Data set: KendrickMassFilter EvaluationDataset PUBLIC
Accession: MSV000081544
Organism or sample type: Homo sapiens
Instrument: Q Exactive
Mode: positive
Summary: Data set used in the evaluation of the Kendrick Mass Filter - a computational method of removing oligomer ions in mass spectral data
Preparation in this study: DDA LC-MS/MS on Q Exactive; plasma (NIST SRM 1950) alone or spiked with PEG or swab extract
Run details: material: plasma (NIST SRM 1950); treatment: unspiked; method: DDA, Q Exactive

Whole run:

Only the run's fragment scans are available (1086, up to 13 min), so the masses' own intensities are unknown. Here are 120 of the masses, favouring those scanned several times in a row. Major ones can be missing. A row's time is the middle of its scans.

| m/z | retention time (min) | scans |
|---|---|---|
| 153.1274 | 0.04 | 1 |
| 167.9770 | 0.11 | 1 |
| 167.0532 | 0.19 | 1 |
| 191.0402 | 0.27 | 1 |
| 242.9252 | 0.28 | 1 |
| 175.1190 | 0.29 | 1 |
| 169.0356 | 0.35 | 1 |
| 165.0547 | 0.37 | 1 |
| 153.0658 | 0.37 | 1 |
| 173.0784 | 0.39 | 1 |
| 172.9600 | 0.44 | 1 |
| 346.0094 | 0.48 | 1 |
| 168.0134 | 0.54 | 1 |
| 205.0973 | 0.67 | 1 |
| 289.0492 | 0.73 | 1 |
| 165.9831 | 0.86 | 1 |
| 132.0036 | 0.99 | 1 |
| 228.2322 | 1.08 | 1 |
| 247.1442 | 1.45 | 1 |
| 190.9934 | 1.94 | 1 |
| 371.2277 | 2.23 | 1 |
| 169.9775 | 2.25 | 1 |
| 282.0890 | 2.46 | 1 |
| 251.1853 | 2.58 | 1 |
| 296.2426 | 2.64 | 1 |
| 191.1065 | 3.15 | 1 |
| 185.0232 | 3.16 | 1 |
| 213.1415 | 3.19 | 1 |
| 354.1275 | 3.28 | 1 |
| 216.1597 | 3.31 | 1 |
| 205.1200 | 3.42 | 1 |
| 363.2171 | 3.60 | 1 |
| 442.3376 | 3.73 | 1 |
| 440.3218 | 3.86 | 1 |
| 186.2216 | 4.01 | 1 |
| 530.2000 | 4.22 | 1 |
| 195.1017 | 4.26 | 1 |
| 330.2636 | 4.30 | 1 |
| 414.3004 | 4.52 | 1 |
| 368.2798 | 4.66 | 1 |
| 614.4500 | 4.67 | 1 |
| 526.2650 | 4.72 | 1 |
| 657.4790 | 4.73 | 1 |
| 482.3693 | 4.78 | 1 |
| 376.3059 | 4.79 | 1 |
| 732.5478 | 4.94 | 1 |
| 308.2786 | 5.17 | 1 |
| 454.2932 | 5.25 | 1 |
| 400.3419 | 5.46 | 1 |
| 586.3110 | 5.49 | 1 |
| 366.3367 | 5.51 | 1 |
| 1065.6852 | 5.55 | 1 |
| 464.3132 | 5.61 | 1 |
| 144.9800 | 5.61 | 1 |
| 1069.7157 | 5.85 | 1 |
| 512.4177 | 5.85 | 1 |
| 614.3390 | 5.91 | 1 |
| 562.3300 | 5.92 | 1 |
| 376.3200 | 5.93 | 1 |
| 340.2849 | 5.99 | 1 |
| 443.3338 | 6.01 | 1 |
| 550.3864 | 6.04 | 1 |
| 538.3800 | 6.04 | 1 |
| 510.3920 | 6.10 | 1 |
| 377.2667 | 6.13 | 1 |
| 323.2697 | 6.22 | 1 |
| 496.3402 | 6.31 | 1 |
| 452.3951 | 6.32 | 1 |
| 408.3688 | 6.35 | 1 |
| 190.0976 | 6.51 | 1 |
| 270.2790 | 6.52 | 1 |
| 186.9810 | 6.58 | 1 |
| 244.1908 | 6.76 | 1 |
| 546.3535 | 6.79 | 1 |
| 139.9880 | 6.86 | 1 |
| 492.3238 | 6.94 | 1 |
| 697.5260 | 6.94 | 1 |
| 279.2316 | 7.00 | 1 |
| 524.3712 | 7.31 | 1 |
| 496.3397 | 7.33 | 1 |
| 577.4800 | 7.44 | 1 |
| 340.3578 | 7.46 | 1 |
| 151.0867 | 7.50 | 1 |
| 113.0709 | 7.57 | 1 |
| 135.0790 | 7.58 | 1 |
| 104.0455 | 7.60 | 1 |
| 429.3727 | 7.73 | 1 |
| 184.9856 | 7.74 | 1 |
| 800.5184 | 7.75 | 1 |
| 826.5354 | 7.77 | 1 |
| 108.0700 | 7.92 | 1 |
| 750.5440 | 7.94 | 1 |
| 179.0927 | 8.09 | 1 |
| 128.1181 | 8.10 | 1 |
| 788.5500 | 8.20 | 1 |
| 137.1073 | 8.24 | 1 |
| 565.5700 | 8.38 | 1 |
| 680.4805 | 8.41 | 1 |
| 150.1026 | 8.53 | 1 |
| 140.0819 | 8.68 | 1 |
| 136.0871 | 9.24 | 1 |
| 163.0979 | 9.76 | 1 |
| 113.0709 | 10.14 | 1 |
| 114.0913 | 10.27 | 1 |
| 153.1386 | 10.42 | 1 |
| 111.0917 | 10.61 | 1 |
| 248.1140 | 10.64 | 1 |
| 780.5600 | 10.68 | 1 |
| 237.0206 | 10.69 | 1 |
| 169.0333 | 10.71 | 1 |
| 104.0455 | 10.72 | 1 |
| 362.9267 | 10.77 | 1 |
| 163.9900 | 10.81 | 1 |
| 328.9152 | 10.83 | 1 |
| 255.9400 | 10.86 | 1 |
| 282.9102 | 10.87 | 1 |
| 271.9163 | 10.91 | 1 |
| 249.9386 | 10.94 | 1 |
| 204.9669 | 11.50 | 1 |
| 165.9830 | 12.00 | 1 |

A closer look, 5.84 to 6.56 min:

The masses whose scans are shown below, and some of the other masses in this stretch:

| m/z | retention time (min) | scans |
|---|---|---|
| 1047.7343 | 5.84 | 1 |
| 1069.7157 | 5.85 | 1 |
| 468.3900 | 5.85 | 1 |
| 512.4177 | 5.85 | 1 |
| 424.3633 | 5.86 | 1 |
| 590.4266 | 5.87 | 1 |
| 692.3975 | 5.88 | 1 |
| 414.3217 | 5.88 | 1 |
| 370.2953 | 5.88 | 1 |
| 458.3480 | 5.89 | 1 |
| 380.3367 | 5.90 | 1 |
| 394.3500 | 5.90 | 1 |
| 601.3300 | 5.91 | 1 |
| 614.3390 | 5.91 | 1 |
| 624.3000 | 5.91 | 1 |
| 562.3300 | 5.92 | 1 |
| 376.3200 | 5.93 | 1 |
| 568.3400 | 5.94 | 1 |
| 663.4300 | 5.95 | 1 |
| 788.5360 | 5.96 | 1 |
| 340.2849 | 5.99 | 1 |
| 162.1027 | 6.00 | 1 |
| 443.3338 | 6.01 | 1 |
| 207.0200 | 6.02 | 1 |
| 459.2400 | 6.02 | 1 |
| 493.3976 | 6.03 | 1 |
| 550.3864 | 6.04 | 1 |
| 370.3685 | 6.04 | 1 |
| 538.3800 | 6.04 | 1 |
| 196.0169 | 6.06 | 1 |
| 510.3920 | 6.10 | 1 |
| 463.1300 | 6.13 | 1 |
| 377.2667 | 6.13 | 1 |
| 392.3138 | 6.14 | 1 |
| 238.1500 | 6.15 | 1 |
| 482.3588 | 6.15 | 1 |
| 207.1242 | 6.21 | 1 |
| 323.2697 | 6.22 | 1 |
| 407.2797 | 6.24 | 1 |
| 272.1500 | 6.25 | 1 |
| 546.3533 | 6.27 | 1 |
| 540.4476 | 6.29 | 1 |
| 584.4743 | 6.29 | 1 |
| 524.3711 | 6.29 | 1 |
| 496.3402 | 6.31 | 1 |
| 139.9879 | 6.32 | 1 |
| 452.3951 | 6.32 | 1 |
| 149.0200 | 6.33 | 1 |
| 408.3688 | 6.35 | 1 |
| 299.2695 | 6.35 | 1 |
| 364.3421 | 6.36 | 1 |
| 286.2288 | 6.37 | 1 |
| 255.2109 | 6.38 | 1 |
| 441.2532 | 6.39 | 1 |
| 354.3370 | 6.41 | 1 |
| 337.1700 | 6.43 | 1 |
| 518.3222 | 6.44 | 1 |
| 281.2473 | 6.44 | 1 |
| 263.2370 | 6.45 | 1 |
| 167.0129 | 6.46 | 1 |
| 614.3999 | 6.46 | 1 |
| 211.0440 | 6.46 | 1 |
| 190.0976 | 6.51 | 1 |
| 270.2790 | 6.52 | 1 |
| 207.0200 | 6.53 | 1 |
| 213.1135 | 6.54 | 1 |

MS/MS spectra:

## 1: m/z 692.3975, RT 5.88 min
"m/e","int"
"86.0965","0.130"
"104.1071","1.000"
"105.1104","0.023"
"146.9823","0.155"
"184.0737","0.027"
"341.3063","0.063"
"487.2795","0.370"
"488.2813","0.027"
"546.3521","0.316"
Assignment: Low-mass fragments fit 104.1071 C5H14NO+, 86.0965 C5H12N+.

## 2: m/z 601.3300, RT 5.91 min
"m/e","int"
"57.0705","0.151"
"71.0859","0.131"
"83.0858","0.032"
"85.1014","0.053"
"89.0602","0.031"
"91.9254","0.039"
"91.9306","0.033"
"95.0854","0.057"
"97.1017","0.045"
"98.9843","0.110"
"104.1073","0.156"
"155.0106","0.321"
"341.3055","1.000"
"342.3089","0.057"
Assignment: Low-mass fragments fit 104.1073 C5H14NO+, 95.0854 C7H11+, 85.1014 C6H13+, 71.0859 C5H11+, 57.0705 C4H9+.

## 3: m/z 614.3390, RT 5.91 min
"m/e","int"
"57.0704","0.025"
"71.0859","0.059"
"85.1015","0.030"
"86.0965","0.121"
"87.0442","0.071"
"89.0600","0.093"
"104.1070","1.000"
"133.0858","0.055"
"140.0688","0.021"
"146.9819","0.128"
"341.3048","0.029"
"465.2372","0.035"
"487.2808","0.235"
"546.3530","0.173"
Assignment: Low-mass fragments fit 133.0858 C6H13O3+, 104.1070 C5H14NO+, 89.0600 C4H9O2+, 87.0442 C4H7O2+, 86.0965 C5H12N+, 71.0859 C5H11+.

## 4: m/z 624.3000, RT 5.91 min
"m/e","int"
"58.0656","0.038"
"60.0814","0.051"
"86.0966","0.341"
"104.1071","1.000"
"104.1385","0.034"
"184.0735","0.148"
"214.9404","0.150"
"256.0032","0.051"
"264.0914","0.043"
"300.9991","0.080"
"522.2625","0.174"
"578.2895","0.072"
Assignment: Low-mass fragments fit 104.1071 C5H14NO+, 86.0966 C5H12N+, 60.0814 C3H10N+.

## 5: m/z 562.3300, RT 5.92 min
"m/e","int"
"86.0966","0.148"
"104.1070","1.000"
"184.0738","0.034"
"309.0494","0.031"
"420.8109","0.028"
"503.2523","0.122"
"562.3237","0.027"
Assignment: A weak lead: LPC 18:0, C26H54NO7P, [M+K]+. Estimated probability 0.56.
Peaks: 562.3237 C26H54KNO7P+ (precursor) | 503.2523 C23H45KO7P+ (C3H9N lost) | 104.1070 C5H14NO+ | 86.0966 C5H12N+

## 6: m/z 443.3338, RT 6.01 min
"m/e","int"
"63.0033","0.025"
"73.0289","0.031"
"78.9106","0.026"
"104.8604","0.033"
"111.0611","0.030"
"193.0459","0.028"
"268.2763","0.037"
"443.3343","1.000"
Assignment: Composition C23H48NaO6+; not identified further. This ion alone may not settle the call.

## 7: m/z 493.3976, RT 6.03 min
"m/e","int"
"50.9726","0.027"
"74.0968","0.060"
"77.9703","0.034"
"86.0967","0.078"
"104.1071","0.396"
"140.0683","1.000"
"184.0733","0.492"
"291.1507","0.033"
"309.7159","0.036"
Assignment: Low-mass fragments fit 104.1071 C5H14NO+, 86.0967 C5H12N+, 74.0968 C4H12N+. Formula candidates: C27H54N2NaO4+ 0.09.

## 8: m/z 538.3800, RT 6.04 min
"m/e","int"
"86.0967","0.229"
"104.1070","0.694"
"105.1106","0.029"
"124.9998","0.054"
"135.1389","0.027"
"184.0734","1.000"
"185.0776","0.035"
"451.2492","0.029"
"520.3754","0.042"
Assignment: Low-mass fragments fit 104.1070 C5H14NO+, 86.0967 C5H12N+.

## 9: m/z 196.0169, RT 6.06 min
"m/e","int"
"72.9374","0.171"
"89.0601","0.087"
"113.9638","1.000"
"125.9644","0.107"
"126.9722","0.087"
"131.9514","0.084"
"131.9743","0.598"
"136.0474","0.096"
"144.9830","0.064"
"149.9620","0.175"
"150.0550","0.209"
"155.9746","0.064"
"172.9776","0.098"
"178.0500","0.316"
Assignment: Likely inorganic or metal-containing ion. Estimated probability 0.80.

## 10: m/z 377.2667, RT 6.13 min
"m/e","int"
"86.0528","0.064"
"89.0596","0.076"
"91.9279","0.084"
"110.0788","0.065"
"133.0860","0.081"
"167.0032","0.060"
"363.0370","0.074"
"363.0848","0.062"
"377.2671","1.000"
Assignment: Ion formula probably C21H38NaO4+.

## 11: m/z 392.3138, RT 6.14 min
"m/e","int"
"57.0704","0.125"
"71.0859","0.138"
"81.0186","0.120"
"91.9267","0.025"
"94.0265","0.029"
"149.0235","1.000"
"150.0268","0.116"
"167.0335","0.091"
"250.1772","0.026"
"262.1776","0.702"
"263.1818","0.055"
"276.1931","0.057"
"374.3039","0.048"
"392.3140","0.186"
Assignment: Low-mass fragments fit 71.0859 C5H11+, 57.0704 C4H9+. Formula candidates: C22H43NNaO3+ 0.08.

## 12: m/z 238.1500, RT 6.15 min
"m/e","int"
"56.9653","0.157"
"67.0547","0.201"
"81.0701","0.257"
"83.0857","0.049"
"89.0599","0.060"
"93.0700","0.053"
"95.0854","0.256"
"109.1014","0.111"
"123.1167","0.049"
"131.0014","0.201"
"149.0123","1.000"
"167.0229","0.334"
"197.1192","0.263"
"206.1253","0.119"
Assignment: Unknown.

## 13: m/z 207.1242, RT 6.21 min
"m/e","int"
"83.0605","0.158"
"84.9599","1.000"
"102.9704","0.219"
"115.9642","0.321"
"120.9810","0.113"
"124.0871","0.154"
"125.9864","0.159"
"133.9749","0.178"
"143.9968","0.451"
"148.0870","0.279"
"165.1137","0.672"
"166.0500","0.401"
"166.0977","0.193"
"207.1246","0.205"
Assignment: Ion formula probably C10H15N4O+. This spectrum alone may not be enough to confirm it. Some main peaks are unassigned, so the spectrum may be mixed.

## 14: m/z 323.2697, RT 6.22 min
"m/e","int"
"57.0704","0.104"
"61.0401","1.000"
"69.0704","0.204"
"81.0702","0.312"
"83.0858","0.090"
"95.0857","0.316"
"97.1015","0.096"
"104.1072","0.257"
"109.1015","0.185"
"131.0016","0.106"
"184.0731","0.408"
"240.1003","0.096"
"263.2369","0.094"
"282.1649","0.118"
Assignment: Low-mass fragments fit 109.1015 C8H13+, 104.1072 C5H14NO+, 97.1015 C7H13+, 95.0857 C7H11+, 83.0858 C6H11+, 81.0702 C6H9+, 69.0704 C5H9+, 57.0704 C4H9+.

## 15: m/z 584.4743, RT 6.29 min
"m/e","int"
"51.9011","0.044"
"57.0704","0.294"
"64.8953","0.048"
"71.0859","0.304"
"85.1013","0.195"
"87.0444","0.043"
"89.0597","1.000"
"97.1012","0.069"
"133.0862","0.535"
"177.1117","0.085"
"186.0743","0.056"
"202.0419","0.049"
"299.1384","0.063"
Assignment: Tentatively CCCCCCCCCCCCCCOCCOCCOCCOCCOCCOCCOCCOCCO or a related isomer (C30H62O9, [M+NH4]+). Estimated probability 0.60.
Peaks: 177.1117 C8H17O4+ | 133.0862 C6H13O3+ | 97.1012 C7H13+ | 89.0597 C4H9O2+ | 87.0444 C4H7O2+ | 85.1013 C6H13+ | 71.0859 C5H11+ | 57.0704 C4H9+

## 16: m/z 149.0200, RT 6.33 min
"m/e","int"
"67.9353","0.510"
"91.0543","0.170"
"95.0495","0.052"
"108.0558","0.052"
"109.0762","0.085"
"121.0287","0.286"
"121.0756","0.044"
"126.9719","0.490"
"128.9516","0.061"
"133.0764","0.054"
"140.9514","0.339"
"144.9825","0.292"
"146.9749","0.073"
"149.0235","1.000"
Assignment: Likely inorganic or metal-containing ion. Estimated probability 0.80.

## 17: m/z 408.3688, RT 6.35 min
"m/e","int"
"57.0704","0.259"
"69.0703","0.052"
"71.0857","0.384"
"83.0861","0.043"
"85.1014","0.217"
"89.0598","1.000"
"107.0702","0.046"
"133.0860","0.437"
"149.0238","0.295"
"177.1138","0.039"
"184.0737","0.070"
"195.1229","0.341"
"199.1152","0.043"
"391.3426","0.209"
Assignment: Tentatively 2-[2-[2-(2-tetradecoxyethoxy)ethoxy]ethoxy]ethanol, CCCCCCCCCCCCCCOCCOCCOCCOCCO or a related isomer (C22H46O5, [M+NH4]+). Estimated probability 0.68.
Peaks: 391.3426 C22H47O5+ (NH3 lost) | 195.1229 C8H19O5+ | 107.0702 C4H11O3+ | 85.1014 C6H13+ | 83.0861 C6H11+ | 71.0857 C5H11+ | 69.0703 C5H9+ | 57.0704 C4H9+

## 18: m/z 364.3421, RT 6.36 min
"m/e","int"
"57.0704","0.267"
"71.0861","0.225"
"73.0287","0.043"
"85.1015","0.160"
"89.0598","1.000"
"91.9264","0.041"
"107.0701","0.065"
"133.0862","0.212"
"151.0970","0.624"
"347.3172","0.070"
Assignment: Likely 2-[2-(2-tetradecoxyethoxy)ethoxy]ethanol, CCCCCCCCCCCCCCOCCOCCOCCO or a close isomer (C20H42O4, [M+NH4]+). Estimated probability 0.71.
Peaks: 347.3172 C20H43O4+ (NH3 lost) | 151.0970 C6H15O4+ | 107.0701 C4H11O3+ | 85.1015 C6H13+ | 73.0287 C3H5O2+ | 71.0861 C5H11+ | 57.0704 C4H9+

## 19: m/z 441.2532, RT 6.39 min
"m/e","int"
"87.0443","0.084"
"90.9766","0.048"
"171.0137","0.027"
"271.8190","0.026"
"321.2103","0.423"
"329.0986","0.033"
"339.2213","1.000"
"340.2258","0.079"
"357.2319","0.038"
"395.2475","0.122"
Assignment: Precursor loses CH2O2 to 395.2475. Formula candidates: C20H43O6P2+ 0.55; C21H37N4O4S+ 0.44. If right, neutral C20H42O6P2, [M+H]+. If C20H43O6P2+: fragments: 395.2475 C19H41O4P2+, 339.2213 C16H37O3P2+, 87.0443 C4H7O2+.

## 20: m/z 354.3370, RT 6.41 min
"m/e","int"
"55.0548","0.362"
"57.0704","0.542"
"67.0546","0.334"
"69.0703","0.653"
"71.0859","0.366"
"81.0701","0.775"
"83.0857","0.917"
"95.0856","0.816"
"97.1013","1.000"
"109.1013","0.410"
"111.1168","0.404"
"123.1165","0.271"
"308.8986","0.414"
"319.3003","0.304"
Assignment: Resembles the [M+H]+ spectrum of FA 22:1 amide (m/z 338.3417); the precursor differs by +O. Ion C22H44NO2+, neutral C22H43NO2. Treat the relationship as a lead only.
Peaks: 319.3003 C22H39O+ (H2O + NH3 lost) | 123.1165 C9H15+ | 111.1168 C8H15+ | 109.1013 C8H13+ | 97.1013 C7H13+ | 95.0856 C7H11+ | 83.0857 C6H11+ | 81.0701 C6H9+ | 71.0859 C5H11+ | 69.0703 C5H9+ | 67.0546 C5H7+ | 57.0704 C4H9+ | 55.0548 C4H7+

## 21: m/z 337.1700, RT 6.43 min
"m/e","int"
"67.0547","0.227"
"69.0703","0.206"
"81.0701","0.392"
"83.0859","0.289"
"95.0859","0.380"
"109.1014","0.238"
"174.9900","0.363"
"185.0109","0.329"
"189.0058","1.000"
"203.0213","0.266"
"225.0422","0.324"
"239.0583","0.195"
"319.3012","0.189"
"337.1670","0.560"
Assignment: Low-mass fragments fit 109.1014 C8H13+, 95.0859 C7H11+, 83.0859 C6H11+, 81.0701 C6H9+, 69.0703 C5H9+, 67.0547 C5H7+.

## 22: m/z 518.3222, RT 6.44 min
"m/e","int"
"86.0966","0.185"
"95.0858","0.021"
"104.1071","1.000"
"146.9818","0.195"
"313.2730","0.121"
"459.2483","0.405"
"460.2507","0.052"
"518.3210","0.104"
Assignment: Lipid LPC 16:0 (C24H50NO7P, [M+Na]+), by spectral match. Branching and the place of the chain on the backbone are not determined.
Peaks: 518.3210 C24H50NNaO7P+ (precursor) | 459.2483 C21H41NaO7P+ (C3H9N lost) | 313.2730 C19H37O3+ | 146.9818 C2H5NaO4P+ | 104.1071 C5H14NO+ | 95.0858 C7H11+ | 86.0966 C5H12N+

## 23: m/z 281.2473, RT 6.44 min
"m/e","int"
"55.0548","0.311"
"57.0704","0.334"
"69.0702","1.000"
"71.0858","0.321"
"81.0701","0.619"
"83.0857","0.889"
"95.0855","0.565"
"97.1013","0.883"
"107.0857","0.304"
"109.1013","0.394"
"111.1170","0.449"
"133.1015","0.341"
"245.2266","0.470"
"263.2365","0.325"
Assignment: Composition C18H33O2+; not identified further. Estimated probability 1.00.
Peaks: 263.2365 C18H31O+ (H2O lost) | 245.2266 C18H29+ (2 H2O lost) | 133.1015 C10H13+ | 111.1170 C8H15+ (C10H18O2 lost) | 109.1013 C8H13+ (C10H20O2 lost) | 107.0857 C8H11+ (C10H22O2 lost) | 97.1013 C7H13+ (C11H20O2 lost) | 95.0855 C7H11+ (C11H22O2 lost) | 83.0857 C6H11+ (C12H22O2 lost) | 81.0701 C6H9+ | 71.0858 C5H11+ | 69.0702 C5H9+ | 57.0704 C4H9+ | 55.0548 C4H7+

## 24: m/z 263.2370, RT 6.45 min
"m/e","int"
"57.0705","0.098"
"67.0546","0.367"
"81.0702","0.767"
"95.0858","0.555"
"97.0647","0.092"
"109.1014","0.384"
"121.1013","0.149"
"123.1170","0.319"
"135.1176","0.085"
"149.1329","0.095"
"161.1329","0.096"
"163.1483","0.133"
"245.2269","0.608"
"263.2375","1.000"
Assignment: Composition C18H31O+; not identified further. Estimated probability 1.00.
Peaks: 263.2375 C18H31O+ (precursor) | 245.2269 C18H29+ (H2O lost) | 163.1483 C12H19+ (C6H12O lost) | 161.1329 C12H17+ (C6H14O lost) | 149.1329 C11H17+ (C7H14O lost) | 135.1176 C10H15+ (C8H16O lost) | 123.1170 C9H15+ (C9H16O lost) | 121.1013 C9H13+ (C9H18O lost) | 109.1014 C8H13+ (C10H18O lost) | 97.0647 C6H9O+ (C12H22 lost) | 95.0858 C7H11+ (C11H20O lost) | 81.0702 C6H9+ (C12H22O lost) | 67.0546 C5H7+ (C13H24O lost) | 57.0705 C4H9+

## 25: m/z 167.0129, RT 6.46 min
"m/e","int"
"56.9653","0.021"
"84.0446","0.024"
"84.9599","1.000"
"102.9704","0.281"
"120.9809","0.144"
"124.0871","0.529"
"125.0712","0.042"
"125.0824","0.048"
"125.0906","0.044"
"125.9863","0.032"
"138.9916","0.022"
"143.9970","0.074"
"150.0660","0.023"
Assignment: Likely calcium adduct ion: CaC5H7N2O2+. Estimated probability 0.89.

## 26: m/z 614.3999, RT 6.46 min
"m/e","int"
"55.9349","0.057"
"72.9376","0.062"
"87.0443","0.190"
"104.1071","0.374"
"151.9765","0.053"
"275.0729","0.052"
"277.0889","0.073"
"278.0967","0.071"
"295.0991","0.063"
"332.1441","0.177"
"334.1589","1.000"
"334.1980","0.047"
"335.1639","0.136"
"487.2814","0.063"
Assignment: Low-mass fragments fit 104.1071 C5H14NO+, 87.0443 C4H7O2+.

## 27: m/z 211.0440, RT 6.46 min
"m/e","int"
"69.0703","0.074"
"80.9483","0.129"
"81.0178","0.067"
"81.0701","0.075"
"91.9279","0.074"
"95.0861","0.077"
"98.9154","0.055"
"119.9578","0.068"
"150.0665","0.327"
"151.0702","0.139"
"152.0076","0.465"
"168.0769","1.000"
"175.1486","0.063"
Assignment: Low-mass fragments fit 81.0701 C6H9+, 69.0703 C5H9+.

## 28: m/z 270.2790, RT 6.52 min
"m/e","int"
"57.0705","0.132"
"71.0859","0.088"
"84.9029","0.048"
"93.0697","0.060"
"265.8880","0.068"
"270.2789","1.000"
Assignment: Composition C17H36NO+; not identified further. Estimated probability 0.99.
Peaks: 270.2789 C17H36NO+ (precursor) | 93.0697 C7H9+ | 71.0859 C5H11+ (C12H25NO lost) | 57.0705 C4H9+

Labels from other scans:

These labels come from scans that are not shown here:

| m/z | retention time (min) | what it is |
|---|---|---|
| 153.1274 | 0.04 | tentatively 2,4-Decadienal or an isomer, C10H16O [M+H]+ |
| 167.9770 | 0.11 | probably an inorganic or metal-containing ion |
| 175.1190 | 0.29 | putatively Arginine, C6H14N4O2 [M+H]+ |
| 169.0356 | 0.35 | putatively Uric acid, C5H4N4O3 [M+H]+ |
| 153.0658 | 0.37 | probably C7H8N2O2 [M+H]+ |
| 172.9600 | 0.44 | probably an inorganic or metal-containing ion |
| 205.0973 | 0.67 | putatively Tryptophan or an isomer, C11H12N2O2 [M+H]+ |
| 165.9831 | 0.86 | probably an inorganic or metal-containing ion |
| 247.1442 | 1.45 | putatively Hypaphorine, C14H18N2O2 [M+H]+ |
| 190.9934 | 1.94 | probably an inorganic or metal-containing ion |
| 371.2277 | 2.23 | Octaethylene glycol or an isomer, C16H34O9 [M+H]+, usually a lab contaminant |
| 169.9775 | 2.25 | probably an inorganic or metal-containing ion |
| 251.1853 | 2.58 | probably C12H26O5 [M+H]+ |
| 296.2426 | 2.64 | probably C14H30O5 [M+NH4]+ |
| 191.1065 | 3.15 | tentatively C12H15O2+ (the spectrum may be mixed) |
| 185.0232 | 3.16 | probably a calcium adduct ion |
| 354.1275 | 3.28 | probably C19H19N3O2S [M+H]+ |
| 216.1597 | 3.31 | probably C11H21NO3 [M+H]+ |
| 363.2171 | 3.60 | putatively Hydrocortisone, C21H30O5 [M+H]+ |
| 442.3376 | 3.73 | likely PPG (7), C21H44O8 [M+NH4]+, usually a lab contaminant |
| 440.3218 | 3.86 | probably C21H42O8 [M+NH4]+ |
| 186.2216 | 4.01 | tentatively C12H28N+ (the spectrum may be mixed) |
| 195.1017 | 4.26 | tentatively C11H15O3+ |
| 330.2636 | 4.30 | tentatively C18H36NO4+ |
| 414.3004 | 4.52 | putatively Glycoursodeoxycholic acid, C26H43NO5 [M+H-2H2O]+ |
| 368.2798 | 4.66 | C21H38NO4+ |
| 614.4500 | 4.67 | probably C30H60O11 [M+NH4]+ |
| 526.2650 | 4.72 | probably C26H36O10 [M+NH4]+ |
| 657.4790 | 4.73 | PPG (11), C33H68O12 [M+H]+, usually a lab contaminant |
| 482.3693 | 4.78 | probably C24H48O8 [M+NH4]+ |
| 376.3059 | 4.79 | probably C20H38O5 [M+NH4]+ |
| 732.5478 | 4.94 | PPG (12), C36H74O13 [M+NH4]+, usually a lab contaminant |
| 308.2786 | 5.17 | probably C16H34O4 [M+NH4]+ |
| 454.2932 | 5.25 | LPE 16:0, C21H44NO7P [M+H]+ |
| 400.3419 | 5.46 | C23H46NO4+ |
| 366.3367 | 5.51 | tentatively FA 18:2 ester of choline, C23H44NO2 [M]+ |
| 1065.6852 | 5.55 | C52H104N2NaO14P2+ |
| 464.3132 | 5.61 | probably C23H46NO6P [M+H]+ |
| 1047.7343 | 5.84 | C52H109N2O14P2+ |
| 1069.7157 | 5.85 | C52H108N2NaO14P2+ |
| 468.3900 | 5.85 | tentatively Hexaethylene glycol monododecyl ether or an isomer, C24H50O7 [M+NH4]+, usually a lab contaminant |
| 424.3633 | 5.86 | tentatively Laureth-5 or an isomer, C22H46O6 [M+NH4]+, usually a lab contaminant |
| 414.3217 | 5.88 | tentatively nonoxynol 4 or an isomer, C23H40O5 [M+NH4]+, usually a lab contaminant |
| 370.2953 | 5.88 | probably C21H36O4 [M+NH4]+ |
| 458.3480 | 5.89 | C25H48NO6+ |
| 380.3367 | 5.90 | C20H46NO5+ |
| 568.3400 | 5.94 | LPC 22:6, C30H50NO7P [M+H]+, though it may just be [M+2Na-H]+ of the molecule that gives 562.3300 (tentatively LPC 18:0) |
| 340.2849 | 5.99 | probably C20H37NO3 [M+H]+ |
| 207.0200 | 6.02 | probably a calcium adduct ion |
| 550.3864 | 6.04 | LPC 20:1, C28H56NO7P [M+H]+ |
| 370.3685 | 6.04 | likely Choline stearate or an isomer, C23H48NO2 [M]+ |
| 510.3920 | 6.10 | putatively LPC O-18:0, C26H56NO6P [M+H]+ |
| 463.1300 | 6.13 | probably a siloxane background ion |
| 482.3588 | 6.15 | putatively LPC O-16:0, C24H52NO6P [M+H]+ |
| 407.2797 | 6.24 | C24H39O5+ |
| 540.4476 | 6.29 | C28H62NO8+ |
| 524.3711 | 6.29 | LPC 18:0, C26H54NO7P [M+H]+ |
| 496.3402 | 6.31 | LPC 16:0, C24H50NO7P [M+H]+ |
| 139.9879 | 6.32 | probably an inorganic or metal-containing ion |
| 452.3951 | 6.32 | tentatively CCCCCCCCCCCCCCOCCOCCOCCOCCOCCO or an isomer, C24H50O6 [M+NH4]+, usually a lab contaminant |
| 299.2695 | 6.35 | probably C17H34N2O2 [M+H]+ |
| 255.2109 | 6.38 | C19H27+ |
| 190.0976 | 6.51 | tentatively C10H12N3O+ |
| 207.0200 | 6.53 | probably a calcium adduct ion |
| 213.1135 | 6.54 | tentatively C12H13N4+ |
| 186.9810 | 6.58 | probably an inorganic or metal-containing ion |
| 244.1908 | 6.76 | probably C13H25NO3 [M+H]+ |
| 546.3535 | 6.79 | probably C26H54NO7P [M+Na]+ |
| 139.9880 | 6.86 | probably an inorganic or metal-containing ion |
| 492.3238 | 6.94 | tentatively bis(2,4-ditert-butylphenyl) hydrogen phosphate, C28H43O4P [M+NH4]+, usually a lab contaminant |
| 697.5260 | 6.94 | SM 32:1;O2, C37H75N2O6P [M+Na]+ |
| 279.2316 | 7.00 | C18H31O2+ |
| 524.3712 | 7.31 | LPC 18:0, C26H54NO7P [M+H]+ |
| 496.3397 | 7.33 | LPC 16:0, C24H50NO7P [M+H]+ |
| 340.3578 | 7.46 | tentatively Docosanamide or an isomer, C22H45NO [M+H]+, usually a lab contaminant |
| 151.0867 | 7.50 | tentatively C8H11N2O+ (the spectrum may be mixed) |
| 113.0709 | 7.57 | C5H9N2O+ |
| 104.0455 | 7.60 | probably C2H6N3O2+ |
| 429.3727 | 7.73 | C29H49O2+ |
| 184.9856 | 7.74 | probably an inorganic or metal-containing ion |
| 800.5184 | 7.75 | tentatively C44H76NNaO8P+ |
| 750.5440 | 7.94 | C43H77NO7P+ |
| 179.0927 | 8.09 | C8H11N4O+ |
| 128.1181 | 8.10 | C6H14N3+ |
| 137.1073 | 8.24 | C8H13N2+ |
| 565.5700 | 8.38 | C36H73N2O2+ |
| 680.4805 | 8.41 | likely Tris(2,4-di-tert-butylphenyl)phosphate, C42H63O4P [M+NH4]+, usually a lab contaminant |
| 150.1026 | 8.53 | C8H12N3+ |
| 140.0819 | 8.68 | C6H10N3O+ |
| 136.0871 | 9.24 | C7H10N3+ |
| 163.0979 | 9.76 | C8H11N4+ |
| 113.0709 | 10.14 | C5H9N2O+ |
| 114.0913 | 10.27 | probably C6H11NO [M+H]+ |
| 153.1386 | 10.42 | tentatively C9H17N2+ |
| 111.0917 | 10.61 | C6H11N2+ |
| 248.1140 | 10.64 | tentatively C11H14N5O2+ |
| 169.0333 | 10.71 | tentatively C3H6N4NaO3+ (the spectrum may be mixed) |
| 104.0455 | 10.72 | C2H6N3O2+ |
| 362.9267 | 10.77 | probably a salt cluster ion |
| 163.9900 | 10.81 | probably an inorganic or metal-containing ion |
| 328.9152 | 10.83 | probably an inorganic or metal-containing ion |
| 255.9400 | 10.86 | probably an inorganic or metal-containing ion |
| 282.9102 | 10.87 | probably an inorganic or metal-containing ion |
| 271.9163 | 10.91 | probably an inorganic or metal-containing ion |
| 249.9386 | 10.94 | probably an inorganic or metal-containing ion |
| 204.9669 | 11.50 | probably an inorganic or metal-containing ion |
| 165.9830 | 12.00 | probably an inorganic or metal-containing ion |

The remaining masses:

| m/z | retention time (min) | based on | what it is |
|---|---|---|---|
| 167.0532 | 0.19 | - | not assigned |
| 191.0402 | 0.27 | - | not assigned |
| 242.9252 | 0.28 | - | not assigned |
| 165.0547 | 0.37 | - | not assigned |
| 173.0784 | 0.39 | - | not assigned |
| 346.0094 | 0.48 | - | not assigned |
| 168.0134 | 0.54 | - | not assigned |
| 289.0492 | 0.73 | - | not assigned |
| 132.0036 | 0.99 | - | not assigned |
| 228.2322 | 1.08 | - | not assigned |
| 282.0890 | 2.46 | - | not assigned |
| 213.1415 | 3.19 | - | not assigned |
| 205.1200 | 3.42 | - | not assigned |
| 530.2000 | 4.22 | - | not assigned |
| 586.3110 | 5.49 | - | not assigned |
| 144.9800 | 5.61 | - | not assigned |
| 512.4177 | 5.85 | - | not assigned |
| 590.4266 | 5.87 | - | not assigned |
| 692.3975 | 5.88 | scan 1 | not assigned |
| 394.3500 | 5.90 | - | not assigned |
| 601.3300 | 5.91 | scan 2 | not assigned |
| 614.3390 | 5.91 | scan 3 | not assigned |
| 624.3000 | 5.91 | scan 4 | not assigned |
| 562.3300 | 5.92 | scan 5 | tentatively LPC 18:0, C26H54NO7P [M+K]+ |
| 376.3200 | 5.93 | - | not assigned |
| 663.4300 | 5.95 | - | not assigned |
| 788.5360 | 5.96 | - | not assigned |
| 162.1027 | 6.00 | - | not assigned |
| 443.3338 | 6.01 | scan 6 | probably C23H48NaO6+ |
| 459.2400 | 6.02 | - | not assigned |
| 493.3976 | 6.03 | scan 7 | not assigned |
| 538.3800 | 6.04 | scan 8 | not assigned |
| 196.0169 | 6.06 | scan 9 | probably an inorganic or metal-containing ion |
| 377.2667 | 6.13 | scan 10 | tentatively C21H38NaO4+ |
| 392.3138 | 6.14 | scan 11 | not assigned |
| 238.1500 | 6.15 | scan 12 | not assigned |
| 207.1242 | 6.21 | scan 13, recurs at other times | tentatively C10H15N4O+ (the spectrum may be mixed) (perhaps background, or a peak's tail) |
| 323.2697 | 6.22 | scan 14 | not assigned |
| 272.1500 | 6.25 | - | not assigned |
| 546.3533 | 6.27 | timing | probably [M+Na]+ of the molecule that gives 524.3711 (LPC 18:0) |
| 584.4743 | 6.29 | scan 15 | tentatively CCCCCCCCCCCCCCOCCOCCOCCOCCOCCOCCOCCOCCO or an isomer, C30H62O9 [M+NH4]+, usually a lab contaminant |
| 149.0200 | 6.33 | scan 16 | probably an inorganic or metal-containing ion |
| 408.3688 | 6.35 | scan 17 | tentatively 2-[2-[2-(2-tetradecoxyethoxy)ethoxy]ethoxy]ethanol or an isomer, C22H46O5 [M+NH4]+, usually a lab contaminant |
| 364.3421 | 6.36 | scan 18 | likely 2-[2-(2-tetradecoxyethoxy)ethoxy]ethanol or an isomer, C20H42O4 [M+NH4]+, usually a lab contaminant |
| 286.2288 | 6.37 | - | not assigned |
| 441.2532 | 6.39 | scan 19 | not assigned |
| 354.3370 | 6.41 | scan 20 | probably C22H43NO2 [M+H]+ |
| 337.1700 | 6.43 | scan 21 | not assigned |
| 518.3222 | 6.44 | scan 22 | putatively LPC 16:0, C24H50NO7P [M+Na]+ |
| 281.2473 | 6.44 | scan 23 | C18H33O2+ |
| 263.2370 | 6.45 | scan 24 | C18H31O+ |
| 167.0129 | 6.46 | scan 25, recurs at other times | probably a calcium adduct ion (perhaps background, or a peak's tail) |
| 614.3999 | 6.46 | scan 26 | not assigned |
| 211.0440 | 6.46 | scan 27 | not assigned |
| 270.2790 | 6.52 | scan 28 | C17H36NO+ |
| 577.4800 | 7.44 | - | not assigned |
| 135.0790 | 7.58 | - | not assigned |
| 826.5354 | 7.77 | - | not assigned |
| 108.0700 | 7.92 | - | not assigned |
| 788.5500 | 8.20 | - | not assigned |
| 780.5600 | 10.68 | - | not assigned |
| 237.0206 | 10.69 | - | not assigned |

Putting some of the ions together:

- At 6.29 min, 2 masses probably come from one molecule, LPC 18:0 (C26H54NO7P): 524.3711 [M+H]+ and 546.3533 [M+Na]+.